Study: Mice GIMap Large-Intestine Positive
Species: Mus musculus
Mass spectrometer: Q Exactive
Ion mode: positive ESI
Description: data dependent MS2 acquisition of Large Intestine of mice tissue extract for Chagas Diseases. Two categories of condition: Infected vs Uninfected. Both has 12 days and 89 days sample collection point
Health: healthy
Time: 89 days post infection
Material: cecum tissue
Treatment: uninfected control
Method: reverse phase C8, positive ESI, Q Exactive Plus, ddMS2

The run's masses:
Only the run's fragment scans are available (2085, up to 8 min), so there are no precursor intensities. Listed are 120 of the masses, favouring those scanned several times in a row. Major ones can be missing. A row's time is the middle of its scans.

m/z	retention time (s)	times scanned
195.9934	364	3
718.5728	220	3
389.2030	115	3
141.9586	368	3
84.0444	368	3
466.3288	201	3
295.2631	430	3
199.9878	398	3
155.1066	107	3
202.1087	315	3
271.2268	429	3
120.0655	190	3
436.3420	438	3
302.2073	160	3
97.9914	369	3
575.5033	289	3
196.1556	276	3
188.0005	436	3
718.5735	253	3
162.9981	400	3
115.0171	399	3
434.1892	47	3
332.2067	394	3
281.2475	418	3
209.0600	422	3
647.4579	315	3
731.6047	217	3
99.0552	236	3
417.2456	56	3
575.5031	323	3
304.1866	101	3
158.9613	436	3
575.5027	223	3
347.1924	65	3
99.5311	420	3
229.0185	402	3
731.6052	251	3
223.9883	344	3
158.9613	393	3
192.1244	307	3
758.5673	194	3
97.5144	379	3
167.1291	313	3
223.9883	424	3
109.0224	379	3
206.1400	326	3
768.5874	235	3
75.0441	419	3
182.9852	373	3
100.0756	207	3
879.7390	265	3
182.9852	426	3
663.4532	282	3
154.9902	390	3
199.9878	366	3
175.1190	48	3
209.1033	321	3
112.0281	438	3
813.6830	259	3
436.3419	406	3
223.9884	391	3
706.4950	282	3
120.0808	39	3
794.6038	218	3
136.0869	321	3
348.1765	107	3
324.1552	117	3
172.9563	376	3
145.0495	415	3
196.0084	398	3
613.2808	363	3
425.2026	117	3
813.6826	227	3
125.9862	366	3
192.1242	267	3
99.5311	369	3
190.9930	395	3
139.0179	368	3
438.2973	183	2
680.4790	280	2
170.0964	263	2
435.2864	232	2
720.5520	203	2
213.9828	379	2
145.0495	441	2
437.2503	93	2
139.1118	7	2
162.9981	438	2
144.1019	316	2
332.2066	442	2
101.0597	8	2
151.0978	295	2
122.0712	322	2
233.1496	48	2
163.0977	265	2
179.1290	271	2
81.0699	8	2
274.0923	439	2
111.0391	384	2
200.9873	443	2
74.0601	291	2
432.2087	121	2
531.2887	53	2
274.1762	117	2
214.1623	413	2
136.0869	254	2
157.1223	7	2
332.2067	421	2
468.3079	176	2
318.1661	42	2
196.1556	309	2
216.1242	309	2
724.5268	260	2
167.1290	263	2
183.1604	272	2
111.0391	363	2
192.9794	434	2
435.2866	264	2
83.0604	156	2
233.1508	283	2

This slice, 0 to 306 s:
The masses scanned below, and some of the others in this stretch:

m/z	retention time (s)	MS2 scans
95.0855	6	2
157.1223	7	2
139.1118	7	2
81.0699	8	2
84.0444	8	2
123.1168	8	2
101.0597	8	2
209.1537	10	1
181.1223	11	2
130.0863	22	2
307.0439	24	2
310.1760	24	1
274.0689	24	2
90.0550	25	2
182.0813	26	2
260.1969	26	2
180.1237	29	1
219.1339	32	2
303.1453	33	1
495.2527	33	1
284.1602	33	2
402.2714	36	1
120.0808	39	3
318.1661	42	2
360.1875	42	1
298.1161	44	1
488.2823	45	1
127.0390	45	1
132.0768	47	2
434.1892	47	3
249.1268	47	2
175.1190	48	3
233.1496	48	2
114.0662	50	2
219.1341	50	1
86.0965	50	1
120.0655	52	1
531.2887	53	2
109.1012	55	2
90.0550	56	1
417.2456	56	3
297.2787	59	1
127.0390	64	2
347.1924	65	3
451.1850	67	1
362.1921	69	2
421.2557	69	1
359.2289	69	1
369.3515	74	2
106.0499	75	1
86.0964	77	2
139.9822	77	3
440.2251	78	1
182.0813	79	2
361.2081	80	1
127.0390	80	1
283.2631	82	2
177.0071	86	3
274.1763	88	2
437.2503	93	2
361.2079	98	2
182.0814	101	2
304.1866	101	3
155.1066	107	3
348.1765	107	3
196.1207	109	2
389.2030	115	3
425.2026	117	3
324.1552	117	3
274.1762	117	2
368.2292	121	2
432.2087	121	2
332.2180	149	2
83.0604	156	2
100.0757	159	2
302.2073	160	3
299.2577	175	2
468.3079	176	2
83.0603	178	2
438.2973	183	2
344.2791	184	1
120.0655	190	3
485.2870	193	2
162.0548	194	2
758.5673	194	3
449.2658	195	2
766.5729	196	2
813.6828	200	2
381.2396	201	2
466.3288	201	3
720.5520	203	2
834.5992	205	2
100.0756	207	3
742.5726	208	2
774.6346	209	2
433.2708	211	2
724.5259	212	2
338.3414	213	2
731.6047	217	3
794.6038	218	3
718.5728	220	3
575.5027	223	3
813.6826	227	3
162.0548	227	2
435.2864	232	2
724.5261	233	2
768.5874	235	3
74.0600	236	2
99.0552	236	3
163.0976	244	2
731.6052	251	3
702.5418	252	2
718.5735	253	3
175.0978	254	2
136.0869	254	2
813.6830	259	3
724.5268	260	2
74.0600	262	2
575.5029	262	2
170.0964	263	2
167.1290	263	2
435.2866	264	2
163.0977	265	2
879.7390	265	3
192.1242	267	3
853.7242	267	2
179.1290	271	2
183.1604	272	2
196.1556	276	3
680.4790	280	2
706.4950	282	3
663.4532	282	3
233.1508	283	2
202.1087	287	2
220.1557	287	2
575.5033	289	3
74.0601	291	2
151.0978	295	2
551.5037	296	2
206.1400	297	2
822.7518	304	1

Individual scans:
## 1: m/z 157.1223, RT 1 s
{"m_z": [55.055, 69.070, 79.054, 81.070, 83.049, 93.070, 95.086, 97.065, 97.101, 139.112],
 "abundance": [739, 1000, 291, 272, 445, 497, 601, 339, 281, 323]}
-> Neutral losses: H2O to 139.112, C2H4O2 to 97.101. Low-mass fragments fit 139.112 C9H15O+, 97.101 C7H13+, 97.065 C6H9O+, 95.086 C7H11+, 83.049 C5H7O+, 81.070 C6H9+, 69.070 C5H9+, 55.055 C4H7+.

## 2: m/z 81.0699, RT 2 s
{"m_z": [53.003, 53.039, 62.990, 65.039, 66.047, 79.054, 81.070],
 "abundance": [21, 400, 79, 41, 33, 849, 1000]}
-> Ion formula C6H9+; adduct and structure open.

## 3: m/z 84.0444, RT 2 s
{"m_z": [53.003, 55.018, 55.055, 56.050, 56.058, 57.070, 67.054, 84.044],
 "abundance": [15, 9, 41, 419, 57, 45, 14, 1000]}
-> Likely formula C4H5NO ([M+H]+, ion C4H6NO+). Confidence 0.86.
Peak formulas, by exact mass: 56.050 C3H6N+ (loss of CO) | 84.044 precursor

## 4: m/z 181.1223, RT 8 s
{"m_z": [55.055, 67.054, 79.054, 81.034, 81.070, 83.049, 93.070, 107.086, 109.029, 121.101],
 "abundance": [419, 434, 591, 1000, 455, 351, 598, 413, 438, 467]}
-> Neutral losses: C2H4O2 to 121.101. Low-mass fragments fit 121.101 C9H13+, 109.029 C6H5O2+, 107.086 C8H11+, 93.070 C7H9+, 83.049 C5H7O+, 81.070 C6H9+, 81.034 C5H5O+, 79.054 C6H7+, 67.054 C5H7+, 55.055 C4H7+.

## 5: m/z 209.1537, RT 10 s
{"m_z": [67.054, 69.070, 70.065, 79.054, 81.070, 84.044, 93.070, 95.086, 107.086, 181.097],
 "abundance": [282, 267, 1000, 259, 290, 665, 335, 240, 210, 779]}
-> Low-mass fragments fit 107.086 C8H11+, 95.086 C7H11+, 93.070 C7H9+, 81.070 C6H9+, 79.054 C6H7+, 69.070 C5H9+, 67.054 C5H7+.

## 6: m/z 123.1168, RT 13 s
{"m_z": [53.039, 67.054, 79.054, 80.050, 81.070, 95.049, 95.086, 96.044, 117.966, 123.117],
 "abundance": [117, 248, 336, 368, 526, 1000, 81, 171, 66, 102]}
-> Ion formula C9H15+; adduct and structure open.

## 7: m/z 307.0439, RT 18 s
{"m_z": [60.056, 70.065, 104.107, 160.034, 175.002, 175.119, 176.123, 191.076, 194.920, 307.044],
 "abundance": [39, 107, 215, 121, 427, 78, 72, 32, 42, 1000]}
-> [M+K]+ of C10H12N4O5; best candidate, uncertain: Inosine, O=c1nc[nH]c2c1ncn2C1OC(CO)C(O)C1O. This ion alone may not settle the call. Confidence 0.52.
Peak formulas, by exact mass: 70.065 C4H8N+ | 160.034 C4H6N3O4+ | 175.002 C5H4KN4O+ | 307.044 precursor

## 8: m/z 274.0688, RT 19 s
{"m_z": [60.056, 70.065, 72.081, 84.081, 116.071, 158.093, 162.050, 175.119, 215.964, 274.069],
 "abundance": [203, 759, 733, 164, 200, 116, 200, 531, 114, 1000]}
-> Low-mass fragments fit 158.093 C6H12N3O2+, 116.071 C5H10NO2+, 84.081 C5H10N+, 72.081 C4H10N+, 70.065 C4H8N+. Commonly read as 84.081 (lysine or pipecolate immonium), 70.065 (proline immonium), though other structures fit.

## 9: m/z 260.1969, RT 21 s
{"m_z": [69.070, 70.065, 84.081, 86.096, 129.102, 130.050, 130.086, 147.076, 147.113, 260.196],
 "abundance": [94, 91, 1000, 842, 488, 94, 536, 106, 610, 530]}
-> Likely formula C12H25N3O3 ([M+H]+, ion C12H26N3O3+). Confidence 0.98.
Peak formulas, by exact mass: 69.070 C5H9+ | 70.065 C4H8N+ | 84.081 C5H10N+ | 86.096 C5H12N+ | 129.102 C6H13N2O+ | 130.050 C5H8NO3+ | 130.086 C6H12NO2+ | 147.076 C5H11N2O3+ | 147.113 C6H15N2O2+ | 260.196 precursor
Chance of each structure for C12H25N3O3 [M+H]+: isoleucyl-lysine, CCC(C)C(N)C(=O)NC(CCCCN)C(=O)O (20%) | leucyllysine, CC(C)CC(N)C(=O)NC(CCCCN)C(=O)O (12%) | not listed (68%)

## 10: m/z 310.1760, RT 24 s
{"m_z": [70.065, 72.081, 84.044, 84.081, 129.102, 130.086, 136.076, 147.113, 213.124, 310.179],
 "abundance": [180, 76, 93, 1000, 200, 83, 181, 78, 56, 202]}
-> [M+H]+ of C15H23N3O4; a weak lead is H-Lys-Tyr-OH, NCCCCC(N)C(=O)NC(Cc1ccc(O)cc1)C(=O)O or something close to it. Confidence 0.52. Likely class: Carboxylic acids and derivatives.
Peak formulas, by exact mass: 70.065 C4H8N+ | 72.081 C4H10N+ | 84.044 C4H6NO+ | 84.081 C5H10N+ | 129.102 C6H13N2O+ | 130.086 C6H12NO2+ | 136.076 C8H10NO+ | 147.113 C6H15N2O2+ | 213.124 C10H17N2O3+ (loss of C5H7NO) | 310.179 precursor
Chance of each structure for C15H23N3O4 [M+H]+: H-Lys-Tyr-OH, NCCCCC(N)C(=O)NC(Cc1ccc(O)cc1)C(=O)O (39%) | tyrosyllysine, NCCCCC(NC(=O)C(N)Cc1ccc(O)cc1)C(=O)O (16%) | not listed (45%)

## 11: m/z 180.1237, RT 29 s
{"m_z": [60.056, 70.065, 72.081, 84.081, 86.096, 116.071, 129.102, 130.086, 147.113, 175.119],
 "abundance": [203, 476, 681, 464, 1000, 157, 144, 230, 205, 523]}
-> Low-mass fragments fit 129.102 C6H13N2O+, 86.096 C5H12N+, 72.081 C4H10N+. Commonly read as 86.096 (leucine or isoleucine immonium), though other structures fit.

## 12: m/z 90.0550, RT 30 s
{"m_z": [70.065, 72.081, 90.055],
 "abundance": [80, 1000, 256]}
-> Ion formula C3H8NO2+; adduct and structure open. Some main peaks are unassigned, so the spectrum may be mixed.

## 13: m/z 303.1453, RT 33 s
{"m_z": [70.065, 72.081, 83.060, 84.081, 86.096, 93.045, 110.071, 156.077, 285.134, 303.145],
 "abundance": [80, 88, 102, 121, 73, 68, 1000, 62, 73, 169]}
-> [M+H]+ of C15H18N4O3; a weak lead is Histidinyl-Phenylalanine, NC(Cc1cnc[nH]1)C(=O)NC(Cc1ccccc1)C(=O)O or something close to it. Confidence 0.52.
Peak formulas, by exact mass: 70.065 C4H8N+ | 72.081 C4H10N+ | 83.060 C4H7N2+ | 84.081 C5H10N+ | 86.096 C5H12N+ | 93.045 C5H5N2+ | 110.071 C5H8N3+ | 156.077 C6H10N3O2+ | 285.134 C15H17N4O2+ (loss of H2O) | 303.145 precursor
Chance of each structure for C15H18N4O3 [M+H]+: Histidinyl-Phenylalanine, NC(Cc1cnc[nH]1)C(=O)NC(Cc1ccccc1)C(=O)O (34%) | Phe-his, NC(Cc1ccccc1)C(=O)NC(Cc1cnc[nH]1)C(=O)O (5%) | not listed (61%)

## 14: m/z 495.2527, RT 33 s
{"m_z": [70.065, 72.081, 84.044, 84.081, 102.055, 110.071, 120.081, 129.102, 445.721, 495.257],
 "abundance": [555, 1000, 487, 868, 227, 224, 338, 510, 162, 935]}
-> Low-mass fragments fit 129.102 C6H13N2O+, 120.081 C8H10N+, 110.071 C5H8N3+, 102.055 C4H8NO2+, 84.081 C5H10N+, 84.044 C4H6NO+, 72.081 C4H10N+, 70.065 C4H8N+. Commonly read as 120.081 (phenylalanine immonium), 110.071 (histidine immonium), 84.081 (lysine or pipecolate immonium), though other structures fit.

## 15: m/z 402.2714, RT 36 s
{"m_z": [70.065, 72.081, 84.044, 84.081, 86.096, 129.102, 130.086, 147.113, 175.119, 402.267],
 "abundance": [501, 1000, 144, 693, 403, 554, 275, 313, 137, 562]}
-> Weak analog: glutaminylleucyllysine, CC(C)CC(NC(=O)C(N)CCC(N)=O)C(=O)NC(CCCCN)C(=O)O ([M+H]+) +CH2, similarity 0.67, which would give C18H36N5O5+. Ranked ion formulas (unconfirmed): C18H36N5O5+ 0.24. Low-mass fragments fit 147.113 C6H15N2O2+, 130.086 C6H12NO2+, 129.102 C6H13N2O+, 86.096 C5H12N+, 84.081 C5H10N+, 84.044 C4H6NO+, 72.081 C4H10N+, 70.065 C4H8N+. Commonly read as 86.096 (leucine or isoleucine immonium), 84.081 (lysine or pipecolate immonium), 70.065 (proline immonium), though other structures fit.

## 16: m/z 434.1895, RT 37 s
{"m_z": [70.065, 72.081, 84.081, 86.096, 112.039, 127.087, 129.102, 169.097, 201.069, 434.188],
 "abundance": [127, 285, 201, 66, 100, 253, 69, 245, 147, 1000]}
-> Likely formula C17H31N5O4S2 ([M+H]+, ion C17H32N5O4S2+). This scan alone may not settle the call. Confidence 0.81.
Peak formulas, by exact mass: 70.065 C4H8N+ | 72.081 C4H10N+ | 84.081 C5H10N+ | 86.096 C5H12N+ | 112.039 C5H6NO2+ | 127.087 C6H11N2O+ | 129.102 C6H13N2O+ | 169.097 C8H13N2O2+ | 434.188 precursor

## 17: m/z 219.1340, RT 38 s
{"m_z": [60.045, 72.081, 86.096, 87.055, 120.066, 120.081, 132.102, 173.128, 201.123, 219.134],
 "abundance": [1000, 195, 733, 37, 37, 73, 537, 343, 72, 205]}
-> Likely formula C9H18N2O4 ([M+H]+, ion C9H19N2O4+). Confidence 1.00.
Peak formulas, by exact mass: 60.045 C2H6NO+ | 72.081 C4H10N+ | 86.096 C5H12N+ | 120.081 C8H10N+ | 132.102 C6H14NO2+ (loss of C3H5NO2) | 173.128 C8H17N2O2+ (loss of CH2O2) | 201.123 C9H17N2O3+ (loss of H2O) | 219.134 precursor

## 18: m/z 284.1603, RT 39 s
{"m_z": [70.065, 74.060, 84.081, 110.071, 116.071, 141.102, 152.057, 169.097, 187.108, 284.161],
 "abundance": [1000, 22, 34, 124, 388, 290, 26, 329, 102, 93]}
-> [M+H]+ of C13H21N3O4; a weak lead is Pro-Ala-Pro, CC(NC(=O)C1CCCN1)C(=O)N1CCCC1C(=O)O or something close to it. Confidence 0.66.
Peak formulas, by exact mass: 70.065 C4H8N+ | 110.071 C5H8N3+ | 116.071 C5H10NO2+ | 141.102 C7H13N2O+ | 169.097 C8H13N2O2+ | 187.108 C8H15N2O3+ (loss of C5H7NO) | 284.161 precursor

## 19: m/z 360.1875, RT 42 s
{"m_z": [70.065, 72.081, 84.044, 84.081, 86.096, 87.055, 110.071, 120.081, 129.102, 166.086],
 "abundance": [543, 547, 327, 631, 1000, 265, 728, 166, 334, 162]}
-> [M+H]+ of C14H25N5O6; a weak lead is Asn-Asn-Ile, CCC(C)C(NC(=O)C(CC(N)=O)NC(=O)C(N)CC(N)=O)C(=O)O or something close to it. Confidence 0.51. Likely class: Polypeptides. This scan alone may not settle the call.
Peak formulas, by exact mass: 70.065 C4H8N+ | 72.081 C4H10N+ | 84.044 C4H6NO+ | 84.081 C5H10N+ | 86.096 C5H12N+ | 87.055 C3H7N2O+ | 110.071 C5H8N3+ | 120.081 C8H10N+ | 129.102 C6H13N2O+ | 166.086 C9H12NO2+
Chance of each structure for C14H25N5O6 [M+H]+: Asn-Asn-Ile, CCC(C)C(NC(=O)C(CC(N)=O)NC(=O)C(N)CC(N)=O)C(=O)O (27%) | Asn-Asn-Leu, CC(C)CC(NC(=O)C(CC(N)=O)NC(=O)C(N)CC(N)=O)C(=O)O (6%) | not listed (67%)

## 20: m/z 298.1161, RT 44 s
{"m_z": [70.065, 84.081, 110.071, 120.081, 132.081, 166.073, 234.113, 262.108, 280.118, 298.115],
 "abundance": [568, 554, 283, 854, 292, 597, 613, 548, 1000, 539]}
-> Ion formula probably C11H21KN3O4+. This ion alone may not settle the call. Confidence 0.53.
Peak formulas, by exact mass: 70.065 C4H8N+ | 84.081 C5H10N+ | 110.071 C5H8N3+ | 120.081 C8H10N+ | 132.081 C9H10N+ | 298.115 precursor

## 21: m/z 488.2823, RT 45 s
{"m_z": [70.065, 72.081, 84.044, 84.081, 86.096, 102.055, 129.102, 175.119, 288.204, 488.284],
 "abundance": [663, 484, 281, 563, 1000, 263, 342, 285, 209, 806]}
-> Low-mass fragments fit 129.102 C6H13N2O+, 102.055 C4H8NO2+, 86.096 C5H12N+, 84.081 C5H10N+, 84.044 C4H6NO+, 72.081 C4H10N+, 70.065 C4H8N+. Commonly read as 86.096 (leucine or isoleucine immonium), 84.081 (lysine or pipecolate immonium), 84.044 (glutamate or glutamine fragment), though other structures fit.

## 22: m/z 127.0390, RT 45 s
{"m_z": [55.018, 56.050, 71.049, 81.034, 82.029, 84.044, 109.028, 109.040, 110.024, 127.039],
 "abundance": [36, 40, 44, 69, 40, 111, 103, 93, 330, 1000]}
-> Ion formula C6H7O3+; adduct and structure open.

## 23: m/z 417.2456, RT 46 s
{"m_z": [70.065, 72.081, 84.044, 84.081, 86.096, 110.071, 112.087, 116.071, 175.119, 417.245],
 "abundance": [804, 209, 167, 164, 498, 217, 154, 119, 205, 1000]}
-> Likely formula C17H32N6O6 ([M+H]+, ion C17H33N6O6+). Confidence 0.99.
Peak formulas, by exact mass: 70.065 C4H8N+ | 72.081 C4H10N+ | 84.044 C4H6NO+ | 84.081 C5H10N+ | 86.096 C5H12N+ | 110.071 C5H8N3+ | 112.087 C5H10N3+ | 116.071 C5H10NO2+ | 175.119 C6H15N4O2+ | 417.245 precursor

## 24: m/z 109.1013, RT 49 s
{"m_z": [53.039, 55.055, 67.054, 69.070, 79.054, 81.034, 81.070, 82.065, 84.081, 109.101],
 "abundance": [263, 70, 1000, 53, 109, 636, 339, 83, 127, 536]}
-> Neutral losses: C2H4 to 81.070, C3H6 to 67.054, C4H8 to 53.039. Low-mass fragments fit 81.070 C6H9+, 79.054 C6H7+, 69.070 C5H9+, 67.054 C5H7+, 55.055 C4H7+, 53.039 C4H5+.

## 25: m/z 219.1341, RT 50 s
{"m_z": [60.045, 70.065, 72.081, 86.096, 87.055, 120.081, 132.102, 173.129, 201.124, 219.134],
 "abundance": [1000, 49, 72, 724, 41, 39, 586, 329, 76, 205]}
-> Likely formula C9H18N2O4 ([M+H]+, ion C9H19N2O4+). Confidence 1.00. Likely class: Carboxylic acids and derivatives.
Peak formulas, by exact mass: 60.045 C2H6NO+ | 70.065 C4H8N+ | 72.081 C4H10N+ | 86.096 C5H12N+ | 87.055 C3H7N2O+ | 132.102 C6H14NO2+ (loss of C3H5NO2) | 173.129 C8H17N2O2+ (loss of CH2O2) | 201.124 C9H17N2O3+ (loss of H2O) | 219.134 precursor

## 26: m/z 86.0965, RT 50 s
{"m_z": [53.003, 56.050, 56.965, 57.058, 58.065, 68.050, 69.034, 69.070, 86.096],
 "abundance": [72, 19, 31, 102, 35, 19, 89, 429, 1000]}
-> Likely formula C5H11N ([M+H]+, ion C5H12N+). Confidence 0.80.
Peak formulas, by exact mass: 56.050 C3H6N+ (loss of C2H6) | 58.065 C3H8N+ (loss of C2H4) | 69.070 C5H9+ (loss of NH3) | 86.096 precursor
Chance of each structure for C5H11N [M+H]+: pentan-2-imine, CCCC(C)=N (6%) | Piperidine, C1CCNCC1 (6%) | not listed (88%)

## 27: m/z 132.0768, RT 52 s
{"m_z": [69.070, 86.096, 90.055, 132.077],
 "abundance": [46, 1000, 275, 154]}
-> Ion formula C4H10N3O2+; adduct and structure open. Some main peaks are unassigned, so the spectrum may be mixed.

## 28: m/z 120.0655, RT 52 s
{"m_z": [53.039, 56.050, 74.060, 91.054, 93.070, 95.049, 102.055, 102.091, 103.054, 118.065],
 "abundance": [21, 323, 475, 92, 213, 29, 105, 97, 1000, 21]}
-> Likely formula C4H9NO3 ([M+H]+, ion C4H10NO3+).

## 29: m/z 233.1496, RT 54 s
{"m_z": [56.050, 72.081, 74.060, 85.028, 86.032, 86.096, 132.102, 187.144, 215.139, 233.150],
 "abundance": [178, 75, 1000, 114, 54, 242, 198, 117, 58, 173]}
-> Likely formula C10H20N2O4 ([M+H]+, ion C10H21N2O4+). Confidence 0.99. Likely class: Carboxylic acids and derivatives.
Peak formulas, by exact mass: 56.050 C3H6N+ | 72.081 C4H10N+ | 74.060 C3H8NO+ | 85.028 C4H5O2+ | 86.096 C5H12N+ | 132.102 C6H14NO2+ | 187.144 C9H19N2O2+ (loss of CH2O2) | 215.139 C10H19N2O3+ (loss of H2O) | 233.150 precursor

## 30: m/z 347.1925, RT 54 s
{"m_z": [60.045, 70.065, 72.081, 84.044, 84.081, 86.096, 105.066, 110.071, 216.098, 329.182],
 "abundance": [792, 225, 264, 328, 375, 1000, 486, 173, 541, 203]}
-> [M+H]+ of C14H26N4O6; a weak lead is Ser-Gln-Ile, CCC(C)C(NC(=O)C(CCC(N)=O)NC(=O)C(N)CO)C(=O)O or something close to it. Confidence 0.52.
Peak formulas, by exact mass: 60.045 C2H6NO+ | 70.065 C4H8N+ | 72.081 C4H10N+ | 84.044 C4H6NO+ | 84.081 C5H10N+ | 86.096 C5H12N+ | 105.066 C3H9N2O2+ | 110.071 C5H8N3+ | 216.098 C8H14N3O4+ | 329.182 C14H25N4O5+ (loss of H2O)
Chance of each structure for C14H26N4O6 [M+H]+: Ser-Gln-Ile, CCC(C)C(NC(=O)C(CCC(N)=O)NC(=O)C(N)CO)C(=O)O (14%) | Ser-Gln-Leu, CC(C)CC(NC(=O)C(CCC(N)=O)NC(=O)C(N)CO)C(=O)O (10%) | not listed (76%)

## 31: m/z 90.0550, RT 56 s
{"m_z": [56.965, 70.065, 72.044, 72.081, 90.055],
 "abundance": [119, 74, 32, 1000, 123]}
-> Ion formula C3H8NO2+; adduct and structure open. Possibly formed in the source. Some main peaks are unassigned, so the spectrum may be mixed.

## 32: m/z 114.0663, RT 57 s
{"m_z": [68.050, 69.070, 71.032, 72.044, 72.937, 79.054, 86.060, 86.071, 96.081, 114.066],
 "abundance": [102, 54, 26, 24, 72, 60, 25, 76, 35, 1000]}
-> Ion formula C4H8N3O+; adduct and structure open.

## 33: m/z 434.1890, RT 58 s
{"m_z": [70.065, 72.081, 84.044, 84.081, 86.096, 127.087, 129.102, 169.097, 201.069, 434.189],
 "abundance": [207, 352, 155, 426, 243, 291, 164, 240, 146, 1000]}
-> Likely formula C17H31N5O4S2 ([M+H]+, ion C17H32N5O4S2+). This scan alone may not settle the call. Confidence 0.81.
Peak formulas, by exact mass: 70.065 C4H8N+ | 72.081 C4H10N+ | 84.044 C4H6NO+ | 84.081 C5H10N+ | 86.096 C5H12N+ | 127.087 C6H11N2O+ | 129.102 C6H13N2O+ | 169.097 C8H13N2O2+ | 434.189 precursor

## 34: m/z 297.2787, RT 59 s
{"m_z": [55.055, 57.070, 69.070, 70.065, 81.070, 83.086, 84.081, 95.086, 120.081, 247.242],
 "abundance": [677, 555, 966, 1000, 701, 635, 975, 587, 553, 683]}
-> Low-mass fragments fit 95.086 C7H11+, 84.081 C5H10N+, 83.086 C6H11+, 81.070 C6H9+, 70.065 C4H8N+, 69.070 C5H9+, 57.070 C4H9+, 55.055 C4H7+. Commonly read as 84.081 (lysine or pipecolate immonium), 70.065 (proline immonium), though other structures fit.

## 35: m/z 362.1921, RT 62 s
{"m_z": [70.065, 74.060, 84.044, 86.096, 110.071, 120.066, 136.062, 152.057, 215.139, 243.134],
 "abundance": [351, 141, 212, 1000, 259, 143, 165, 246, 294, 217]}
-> [M+H]+ of C15H27N3O7; a weak lead is Ile-Glu-Thr, CCC(C)C(N)C(=O)NC(CCC(=O)O)C(=O)NC(C(=O)O)C(C)O or something close to it. Confidence 0.52.
Peak formulas, by exact mass: 70.065 C4H8N+ | 74.060 C3H8NO+ | 84.044 C4H6NO+ | 86.096 C5H12N+ | 110.071 C5H8N3+ | 120.066 C4H10NO3+ | 215.139 C10H19N2O3+ | 243.134 C11H19N2O4+
Chance of each structure for C15H27N3O7 [M+H]+: Ile-Glu-Thr, CCC(C)C(N)C(=O)NC(CCC(=O)O)C(=O)NC(C(=O)O)C(C)O (42%) | Leu-Glu-Thr, CC(C)CC(N)C(=O)NC(CCC(=O)O)C(=O)NC(C(=O)O)C(C)O (7%) | not listed (51%)

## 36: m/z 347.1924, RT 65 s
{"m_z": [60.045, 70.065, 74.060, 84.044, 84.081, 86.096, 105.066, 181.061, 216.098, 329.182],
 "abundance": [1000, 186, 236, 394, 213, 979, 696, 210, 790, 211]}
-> [M+H]+ of C14H26N4O6; a weak lead is Ser-Gln-Ile, CCC(C)C(NC(=O)C(CCC(N)=O)NC(=O)C(N)CO)C(=O)O or something close to it. Confidence 0.52.
Peak formulas, by exact mass: 60.045 C2H6NO+ | 70.065 C4H8N+ | 74.060 C3H8NO+ | 84.044 C4H6NO+ | 84.081 C5H10N+ | 86.096 C5H12N+ | 105.066 C3H9N2O2+ | 181.061 C8H9N2O3+ | 216.098 C8H14N3O4+ | 329.182 C14H25N4O5+ (loss of H2O)
Chance of each structure for C14H26N4O6 [M+H]+: Ser-Gln-Ile, CCC(C)C(NC(=O)C(CCC(N)=O)NC(=O)C(N)CO)C(=O)O (14%) | Ser-Gln-Leu, CC(C)CC(NC(=O)C(CCC(N)=O)NC(=O)C(N)CO)C(=O)O (10%) | not listed (76%)

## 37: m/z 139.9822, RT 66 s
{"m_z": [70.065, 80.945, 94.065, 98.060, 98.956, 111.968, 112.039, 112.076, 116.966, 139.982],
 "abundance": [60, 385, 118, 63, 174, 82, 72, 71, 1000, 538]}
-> Likely inorganic or metal-containing ion. Confidence 0.80.

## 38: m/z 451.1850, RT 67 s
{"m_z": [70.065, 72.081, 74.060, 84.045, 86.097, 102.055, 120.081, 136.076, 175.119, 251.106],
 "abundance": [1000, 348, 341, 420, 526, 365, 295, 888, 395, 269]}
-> Ranked ion formulas (unconfirmed): C17H31N4O8S+ 0.22. Low-mass fragments fit 136.076 C8H10NO+, 120.081 C8H10N+, 102.055 C4H8NO2+, 86.097 C5H12N+, 84.045 C4H6NO+, 74.060 C3H8NO+, 72.081 C4H10N+, 70.065 C4H8N+. Commonly read as 136.076 (tyrosine immonium), 120.081 (phenylalanine immonium), 86.097 (leucine or isoleucine immonium), though other structures fit.

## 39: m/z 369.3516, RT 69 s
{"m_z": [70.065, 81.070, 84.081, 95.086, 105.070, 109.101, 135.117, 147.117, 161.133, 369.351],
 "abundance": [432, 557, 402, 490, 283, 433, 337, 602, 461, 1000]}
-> Low-mass fragments fit 161.133 C12H17+, 147.117 C11H15+, 135.117 C10H15+, 109.101 C8H13+, 105.070 C8H9+, 95.086 C7H11+, 84.081 C5H10N+, 81.070 C6H9+, 70.065 C4H8N+. Commonly read as 84.081 (lysine or pipecolate immonium), 70.065 (proline immonium), though other structures fit.

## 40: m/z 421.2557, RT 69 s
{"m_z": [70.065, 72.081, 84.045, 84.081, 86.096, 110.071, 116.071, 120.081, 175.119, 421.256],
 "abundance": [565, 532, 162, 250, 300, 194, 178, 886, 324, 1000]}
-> [M+H]+ of C20H32N6O4; a weak lead is Val-Phe-Arg, CC(C)C(N)C(=O)NC(Cc1ccccc1)C(=O)NC(CCCN=C(N)N)C(=O)O or something close to it. Confidence 0.65.
Peak formulas, by exact mass: 70.065 C4H8N+ | 72.081 C4H10N+ | 84.045 C4H6NO+ | 84.081 C5H10N+ | 86.096 C5H12N+ | 110.071 C5H8N3+ | 116.071 C5H10NO2+ | 120.081 C8H10N+ | 175.119 C6H15N4O2+ | 421.256 precursor

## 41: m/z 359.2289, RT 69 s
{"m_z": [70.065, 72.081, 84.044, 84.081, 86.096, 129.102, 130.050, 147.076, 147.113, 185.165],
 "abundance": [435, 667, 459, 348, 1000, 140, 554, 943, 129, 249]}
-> [M+H]+ of C16H30N4O5; a weak lead is Leu-Val-Gln, CC(C)CC(N)C(=O)NC(C(=O)NC(CCC(N)=O)C(=O)O)C(C)C or something close to it. Confidence 0.51. Likely class: Polypeptides.
Peak formulas, by exact mass: 70.065 C4H8N+ | 72.081 C4H10N+ | 84.044 C4H6NO+ | 84.081 C5H10N+ | 86.096 C5H12N+ | 129.102 C6H13N2O+ | 130.050 C5H8NO3+ | 147.076 C5H11N2O3+ | 147.113 C6H15N2O2+ | 185.165 C10H21N2O+

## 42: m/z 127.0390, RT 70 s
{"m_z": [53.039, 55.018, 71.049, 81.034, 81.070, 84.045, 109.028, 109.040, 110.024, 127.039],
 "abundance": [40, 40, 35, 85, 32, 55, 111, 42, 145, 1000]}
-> Ion formula C6H7O3+; adduct and structure open. Confidence 0.96.
Peak formulas, by exact mass: 53.039 C4H5+ (loss of C2H2O3) | 55.018 C3H3O+ (loss of C3H4O2) | 71.049 C4H7O+ (loss of C2O2) | 81.034 C5H5O+ (loss of CH2O2) | 109.028 C6H5O2+ (loss of H2O) | 127.039 precursor

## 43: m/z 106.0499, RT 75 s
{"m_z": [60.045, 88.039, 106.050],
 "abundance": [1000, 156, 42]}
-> [M+H]+ of C3H7NO3, probably SERINE, NC(CO)C(=O)O. Confidence 0.72.
Peak formulas, by exact mass: 60.045 C2H6NO+ (loss of CH2O2) | 88.039 C3H6NO2+ (loss of H2O) | 106.050 precursor
Chance of each structure for C3H7NO3 [M+H]+: SERINE, NC(CO)C(=O)O (72%) | not listed (28%)

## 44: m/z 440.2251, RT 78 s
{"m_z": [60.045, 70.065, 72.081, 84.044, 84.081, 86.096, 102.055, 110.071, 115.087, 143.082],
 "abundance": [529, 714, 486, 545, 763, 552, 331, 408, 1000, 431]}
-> Ion formula probably C18H30N7O6+. This ion alone may not settle the call. Confidence 0.60.
Peak formulas, by exact mass: 60.045 C2H6NO+ | 70.065 C4H8N+ | 72.081 C4H10N+ | 84.044 C4H6NO+ | 84.081 C5H10N+ | 86.096 C5H12N+ | 102.055 C4H8NO2+ | 110.071 C5H8N3+ | 115.087 C5H11N2O+ | 143.082 C6H11N2O2+

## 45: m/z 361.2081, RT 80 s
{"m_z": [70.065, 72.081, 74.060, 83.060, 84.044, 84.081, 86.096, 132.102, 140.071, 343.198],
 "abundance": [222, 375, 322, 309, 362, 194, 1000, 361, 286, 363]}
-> [M+H]+ of C15H28N4O6; a weak lead is Gln-Thr-Leu, CC(C)CC(NC(=O)C(NC(=O)C(N)CCC(N)=O)C(C)O)C(=O)O or something close to it. Confidence 0.52.
Peak formulas, by exact mass: 70.065 C4H8N+ | 72.081 C4H10N+ | 74.060 C3H8NO+ | 83.060 C4H7N2+ | 84.044 C4H6NO+ | 84.081 C5H10N+ | 86.096 C5H12N+ | 132.102 C6H14NO2+ | 140.071 C7H10NO2+ | 343.198 C15H27N4O5+ (loss of H2O)
Chance of each structure for C15H28N4O6 [M+H]+: Gln-Thr-Leu, CC(C)CC(NC(=O)C(NC(=O)C(N)CCC(N)=O)C(C)O)C(=O)O (30%) | Gln-Thr-Ile, CCC(C)C(NC(=O)C(NC(=O)C(N)CCC(N)=O)C(C)O)C(=O)O (11%) | not listed (59%)

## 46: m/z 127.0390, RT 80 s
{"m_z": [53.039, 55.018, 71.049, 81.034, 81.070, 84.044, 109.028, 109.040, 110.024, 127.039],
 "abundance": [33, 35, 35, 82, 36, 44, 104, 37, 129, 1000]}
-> Ion formula C6H7O3+; adduct and structure open.

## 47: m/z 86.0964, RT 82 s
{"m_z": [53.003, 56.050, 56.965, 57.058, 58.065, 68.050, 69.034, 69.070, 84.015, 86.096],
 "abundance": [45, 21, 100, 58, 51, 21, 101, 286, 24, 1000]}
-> Likely formula C5H11N ([M+H]+, ion C5H12N+). Confidence 0.80.
Peak formulas, by exact mass: 56.050 C3H6N+ (loss of C2H6) | 58.065 C3H8N+ (loss of C2H4) | 69.070 C5H9+ (loss of NH3) | 86.096 precursor

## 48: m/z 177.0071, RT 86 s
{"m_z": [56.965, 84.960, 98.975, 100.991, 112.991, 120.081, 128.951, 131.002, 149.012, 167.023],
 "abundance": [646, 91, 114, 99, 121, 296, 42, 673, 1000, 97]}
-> Reads as calcium adduct ion (CaC4H9O5+). Confidence 0.95.

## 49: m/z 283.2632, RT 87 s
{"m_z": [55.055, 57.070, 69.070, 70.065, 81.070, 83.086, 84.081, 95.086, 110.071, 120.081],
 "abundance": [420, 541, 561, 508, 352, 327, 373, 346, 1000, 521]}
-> Low-mass fragments fit 95.086 C7H11+, 83.086 C6H11+, 81.070 C6H9+, 70.065 C4H8N+, 69.070 C5H9+, 57.070 C4H9+, 55.055 C4H7+. Commonly read as 70.065 (proline immonium), though other structures fit.

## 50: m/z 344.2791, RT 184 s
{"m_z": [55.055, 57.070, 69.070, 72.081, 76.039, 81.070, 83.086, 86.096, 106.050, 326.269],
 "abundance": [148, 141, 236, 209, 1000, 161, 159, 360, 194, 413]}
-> Ion formula C19H38NO4+; adduct and structure open. Confidence 1.00.
Peak formulas, by exact mass: 55.055 C4H7+ | 57.070 C4H9+ | 69.070 C5H9+ | 72.081 C4H10N+ | 76.039 C2H6NO2+ | 81.070 C6H9+ | 83.086 C6H11+ | 86.096 C5H12N+ | 106.050 C3H8NO3+ | 326.269 C19H36NO3+ (loss of H2O)

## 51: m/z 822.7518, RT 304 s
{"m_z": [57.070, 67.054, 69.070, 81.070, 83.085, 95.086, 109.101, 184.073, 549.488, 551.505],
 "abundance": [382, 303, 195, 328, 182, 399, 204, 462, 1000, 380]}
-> Formula only (level 4): ion C51H100NO6+; adduct uncertain.
Peak formulas, by exact mass: 57.070 C4H9+ | 67.054 C5H7+ | 69.070 C5H9+ | 81.070 C6H9+ | 83.085 C6H11+ | 95.086 C7H11+ | 109.101 C8H13+ | 549.488 C35H65O4+ | 551.505 C35H67O4+

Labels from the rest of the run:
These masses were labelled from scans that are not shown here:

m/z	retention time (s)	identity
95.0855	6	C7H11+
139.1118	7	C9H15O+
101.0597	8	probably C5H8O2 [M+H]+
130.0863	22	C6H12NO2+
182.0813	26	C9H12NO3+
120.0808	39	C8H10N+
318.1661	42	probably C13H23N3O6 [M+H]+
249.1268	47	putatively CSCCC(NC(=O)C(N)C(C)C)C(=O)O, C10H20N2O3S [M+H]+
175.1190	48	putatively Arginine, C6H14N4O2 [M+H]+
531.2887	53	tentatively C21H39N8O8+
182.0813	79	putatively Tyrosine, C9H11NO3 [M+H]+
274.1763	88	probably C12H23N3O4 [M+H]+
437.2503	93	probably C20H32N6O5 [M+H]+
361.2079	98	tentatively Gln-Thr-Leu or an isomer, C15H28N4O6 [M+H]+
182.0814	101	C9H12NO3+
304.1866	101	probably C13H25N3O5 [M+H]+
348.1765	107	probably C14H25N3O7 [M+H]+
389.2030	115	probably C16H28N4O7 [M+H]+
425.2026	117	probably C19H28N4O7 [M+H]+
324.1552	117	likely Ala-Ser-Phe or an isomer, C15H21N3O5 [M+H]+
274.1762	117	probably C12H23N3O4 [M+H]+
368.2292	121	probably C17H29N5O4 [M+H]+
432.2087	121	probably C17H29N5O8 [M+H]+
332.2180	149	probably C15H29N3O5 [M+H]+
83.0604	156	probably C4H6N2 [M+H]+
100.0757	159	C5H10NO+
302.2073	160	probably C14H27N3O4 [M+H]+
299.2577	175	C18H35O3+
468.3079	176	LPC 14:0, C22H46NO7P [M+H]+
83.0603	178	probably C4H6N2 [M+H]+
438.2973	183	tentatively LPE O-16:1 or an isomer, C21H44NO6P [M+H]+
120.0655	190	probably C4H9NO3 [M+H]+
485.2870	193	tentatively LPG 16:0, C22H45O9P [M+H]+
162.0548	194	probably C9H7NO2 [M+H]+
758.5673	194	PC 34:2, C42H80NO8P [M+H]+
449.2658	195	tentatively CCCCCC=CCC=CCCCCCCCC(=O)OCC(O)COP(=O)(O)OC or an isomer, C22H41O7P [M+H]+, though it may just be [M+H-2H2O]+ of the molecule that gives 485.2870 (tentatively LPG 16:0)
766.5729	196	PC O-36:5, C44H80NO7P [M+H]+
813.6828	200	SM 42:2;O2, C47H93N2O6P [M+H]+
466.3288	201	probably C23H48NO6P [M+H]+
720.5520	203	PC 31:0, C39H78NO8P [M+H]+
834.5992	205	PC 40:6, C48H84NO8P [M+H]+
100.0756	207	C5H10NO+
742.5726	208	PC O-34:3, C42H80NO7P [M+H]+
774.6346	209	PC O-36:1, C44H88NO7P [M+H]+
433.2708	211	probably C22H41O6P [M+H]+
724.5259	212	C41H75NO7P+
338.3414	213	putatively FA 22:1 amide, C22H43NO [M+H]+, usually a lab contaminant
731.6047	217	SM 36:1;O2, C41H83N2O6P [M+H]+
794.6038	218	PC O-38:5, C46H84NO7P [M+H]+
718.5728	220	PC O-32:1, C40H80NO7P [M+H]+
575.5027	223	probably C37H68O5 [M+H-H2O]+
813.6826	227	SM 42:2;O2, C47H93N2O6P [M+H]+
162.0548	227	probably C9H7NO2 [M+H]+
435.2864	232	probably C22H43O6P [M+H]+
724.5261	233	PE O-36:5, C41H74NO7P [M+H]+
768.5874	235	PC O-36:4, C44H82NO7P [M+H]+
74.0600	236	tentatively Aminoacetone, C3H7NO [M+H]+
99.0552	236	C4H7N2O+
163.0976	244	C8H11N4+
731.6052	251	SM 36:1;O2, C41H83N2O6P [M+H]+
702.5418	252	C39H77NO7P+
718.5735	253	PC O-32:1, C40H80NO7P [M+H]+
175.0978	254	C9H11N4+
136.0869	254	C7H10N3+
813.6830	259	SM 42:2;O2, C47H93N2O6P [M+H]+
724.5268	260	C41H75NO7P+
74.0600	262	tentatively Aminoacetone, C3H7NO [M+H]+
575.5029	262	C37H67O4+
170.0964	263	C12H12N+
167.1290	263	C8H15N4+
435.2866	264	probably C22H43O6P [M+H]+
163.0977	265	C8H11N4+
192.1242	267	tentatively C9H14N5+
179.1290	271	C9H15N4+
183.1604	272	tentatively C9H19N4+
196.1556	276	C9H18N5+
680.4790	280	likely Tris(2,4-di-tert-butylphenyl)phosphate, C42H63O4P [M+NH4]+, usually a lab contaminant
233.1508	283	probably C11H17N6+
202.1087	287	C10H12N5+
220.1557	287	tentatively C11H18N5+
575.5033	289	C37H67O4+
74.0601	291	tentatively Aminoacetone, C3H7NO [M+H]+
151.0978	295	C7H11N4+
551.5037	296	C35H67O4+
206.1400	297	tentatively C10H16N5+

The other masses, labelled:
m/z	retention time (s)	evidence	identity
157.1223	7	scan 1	unknown
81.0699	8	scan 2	probably C6H9+
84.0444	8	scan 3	probably C4H5NO [M+H]+
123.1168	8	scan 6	probably C9H15+
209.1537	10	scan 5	unknown
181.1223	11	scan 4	unknown
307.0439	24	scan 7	tentatively Inosine, C10H12N4O5 [M+K]+
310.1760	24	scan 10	tentatively H-Lys-Tyr-OH or an isomer, C15H23N3O4 [M+H]+
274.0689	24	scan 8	unknown
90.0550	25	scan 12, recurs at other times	probably C3H8NO2+ (the spectrum may be mixed) (perhaps background, or a peak's tail)
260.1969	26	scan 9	probably C12H25N3O3 [M+H]+
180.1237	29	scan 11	unknown
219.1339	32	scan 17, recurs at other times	probably C9H18N2O4 [M+H]+ (perhaps background, or a peak's tail)
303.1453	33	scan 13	tentatively Histidinyl-Phenylalanine or an isomer, C15H18N4O3 [M+H]+
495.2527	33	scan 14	unknown
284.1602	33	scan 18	tentatively Pro-Ala-Pro or an isomer, C13H21N3O4 [M+H]+
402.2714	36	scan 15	unknown
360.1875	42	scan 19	tentatively Asn-Asn-Ile or an isomer, C14H25N5O6 [M+H]+
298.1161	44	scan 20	tentatively C11H21KN3O4+
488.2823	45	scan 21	unknown
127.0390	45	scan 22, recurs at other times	probably C6H7O3+ (perhaps background, or a peak's tail)
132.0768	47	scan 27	probably C4H10N3O2+ (the spectrum may be mixed)
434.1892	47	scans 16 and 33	probably C17H31N5O4S2 [M+H]+
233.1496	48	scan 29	probably C10H20N2O4 [M+H]+
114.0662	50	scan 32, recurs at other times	probably C4H8N3O+ (perhaps background, or a peak's tail)
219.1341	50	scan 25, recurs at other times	probably C9H18N2O4 [M+H]+ (perhaps background, or a peak's tail)
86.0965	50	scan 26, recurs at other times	probably C5H11N [M+H]+ (perhaps background, or a peak's tail)
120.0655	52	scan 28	probably C4H9NO3 [M+H]+
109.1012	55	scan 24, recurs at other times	unknown (perhaps background, or a peak's tail)
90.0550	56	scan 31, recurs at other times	probably C3H8NO2+ (the spectrum may be mixed) (perhaps background, or a peak's tail)
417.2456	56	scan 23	probably C17H32N6O6 [M+H]+
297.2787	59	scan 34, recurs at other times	unknown (perhaps background, or a peak's tail)
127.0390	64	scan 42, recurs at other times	C6H7O3+ (perhaps background, or a peak's tail)
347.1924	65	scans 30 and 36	tentatively Ser-Gln-Ile or an isomer, C14H26N4O6 [M+H]+
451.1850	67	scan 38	unknown
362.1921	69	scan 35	tentatively Ile-Glu-Thr or an isomer, C15H27N3O7 [M+H]+
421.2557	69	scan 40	tentatively Val-Phe-Arg or an isomer, C20H32N6O4 [M+H]+
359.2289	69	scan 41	tentatively Leu-Val-Gln or an isomer, C16H30N4O5 [M+H]+
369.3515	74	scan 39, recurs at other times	unknown (perhaps background, or a peak's tail)
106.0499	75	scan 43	likely SERINE, C3H7NO3 [M+H]+
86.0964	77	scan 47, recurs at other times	probably C5H11N [M+H]+ (perhaps background, or a peak's tail)
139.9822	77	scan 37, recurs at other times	probably an inorganic or metal-containing ion (perhaps background, or a peak's tail)
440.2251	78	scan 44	tentatively C18H30N7O6+
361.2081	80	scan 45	tentatively Gln-Thr-Leu or an isomer, C15H28N4O6 [M+H]+
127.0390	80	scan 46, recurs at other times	probably C6H7O3+ (perhaps background, or a peak's tail)
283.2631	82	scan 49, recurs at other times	unknown (perhaps background, or a peak's tail)
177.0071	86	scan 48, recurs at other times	probably a calcium adduct ion (perhaps background, or a peak's tail)
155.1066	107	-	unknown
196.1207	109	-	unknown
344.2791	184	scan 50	C19H38NO4+
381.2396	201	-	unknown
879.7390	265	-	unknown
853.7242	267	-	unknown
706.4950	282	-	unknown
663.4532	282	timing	probably [M+H]+ of the molecule that gives 680.4790 (likely Tris(2,4-di-tert-butylphenyl)phosphate), usually a lab contaminant
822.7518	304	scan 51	C51H100NO6+

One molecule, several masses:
- At 280 s, 2 masses probably come from one molecule, likely Tris(2,4-di-tert-butylphenyl)phosphate (C42H63O4P), usually a lab contaminant: 680.4790 [M+NH4]+ and 663.4532 [M+H]+.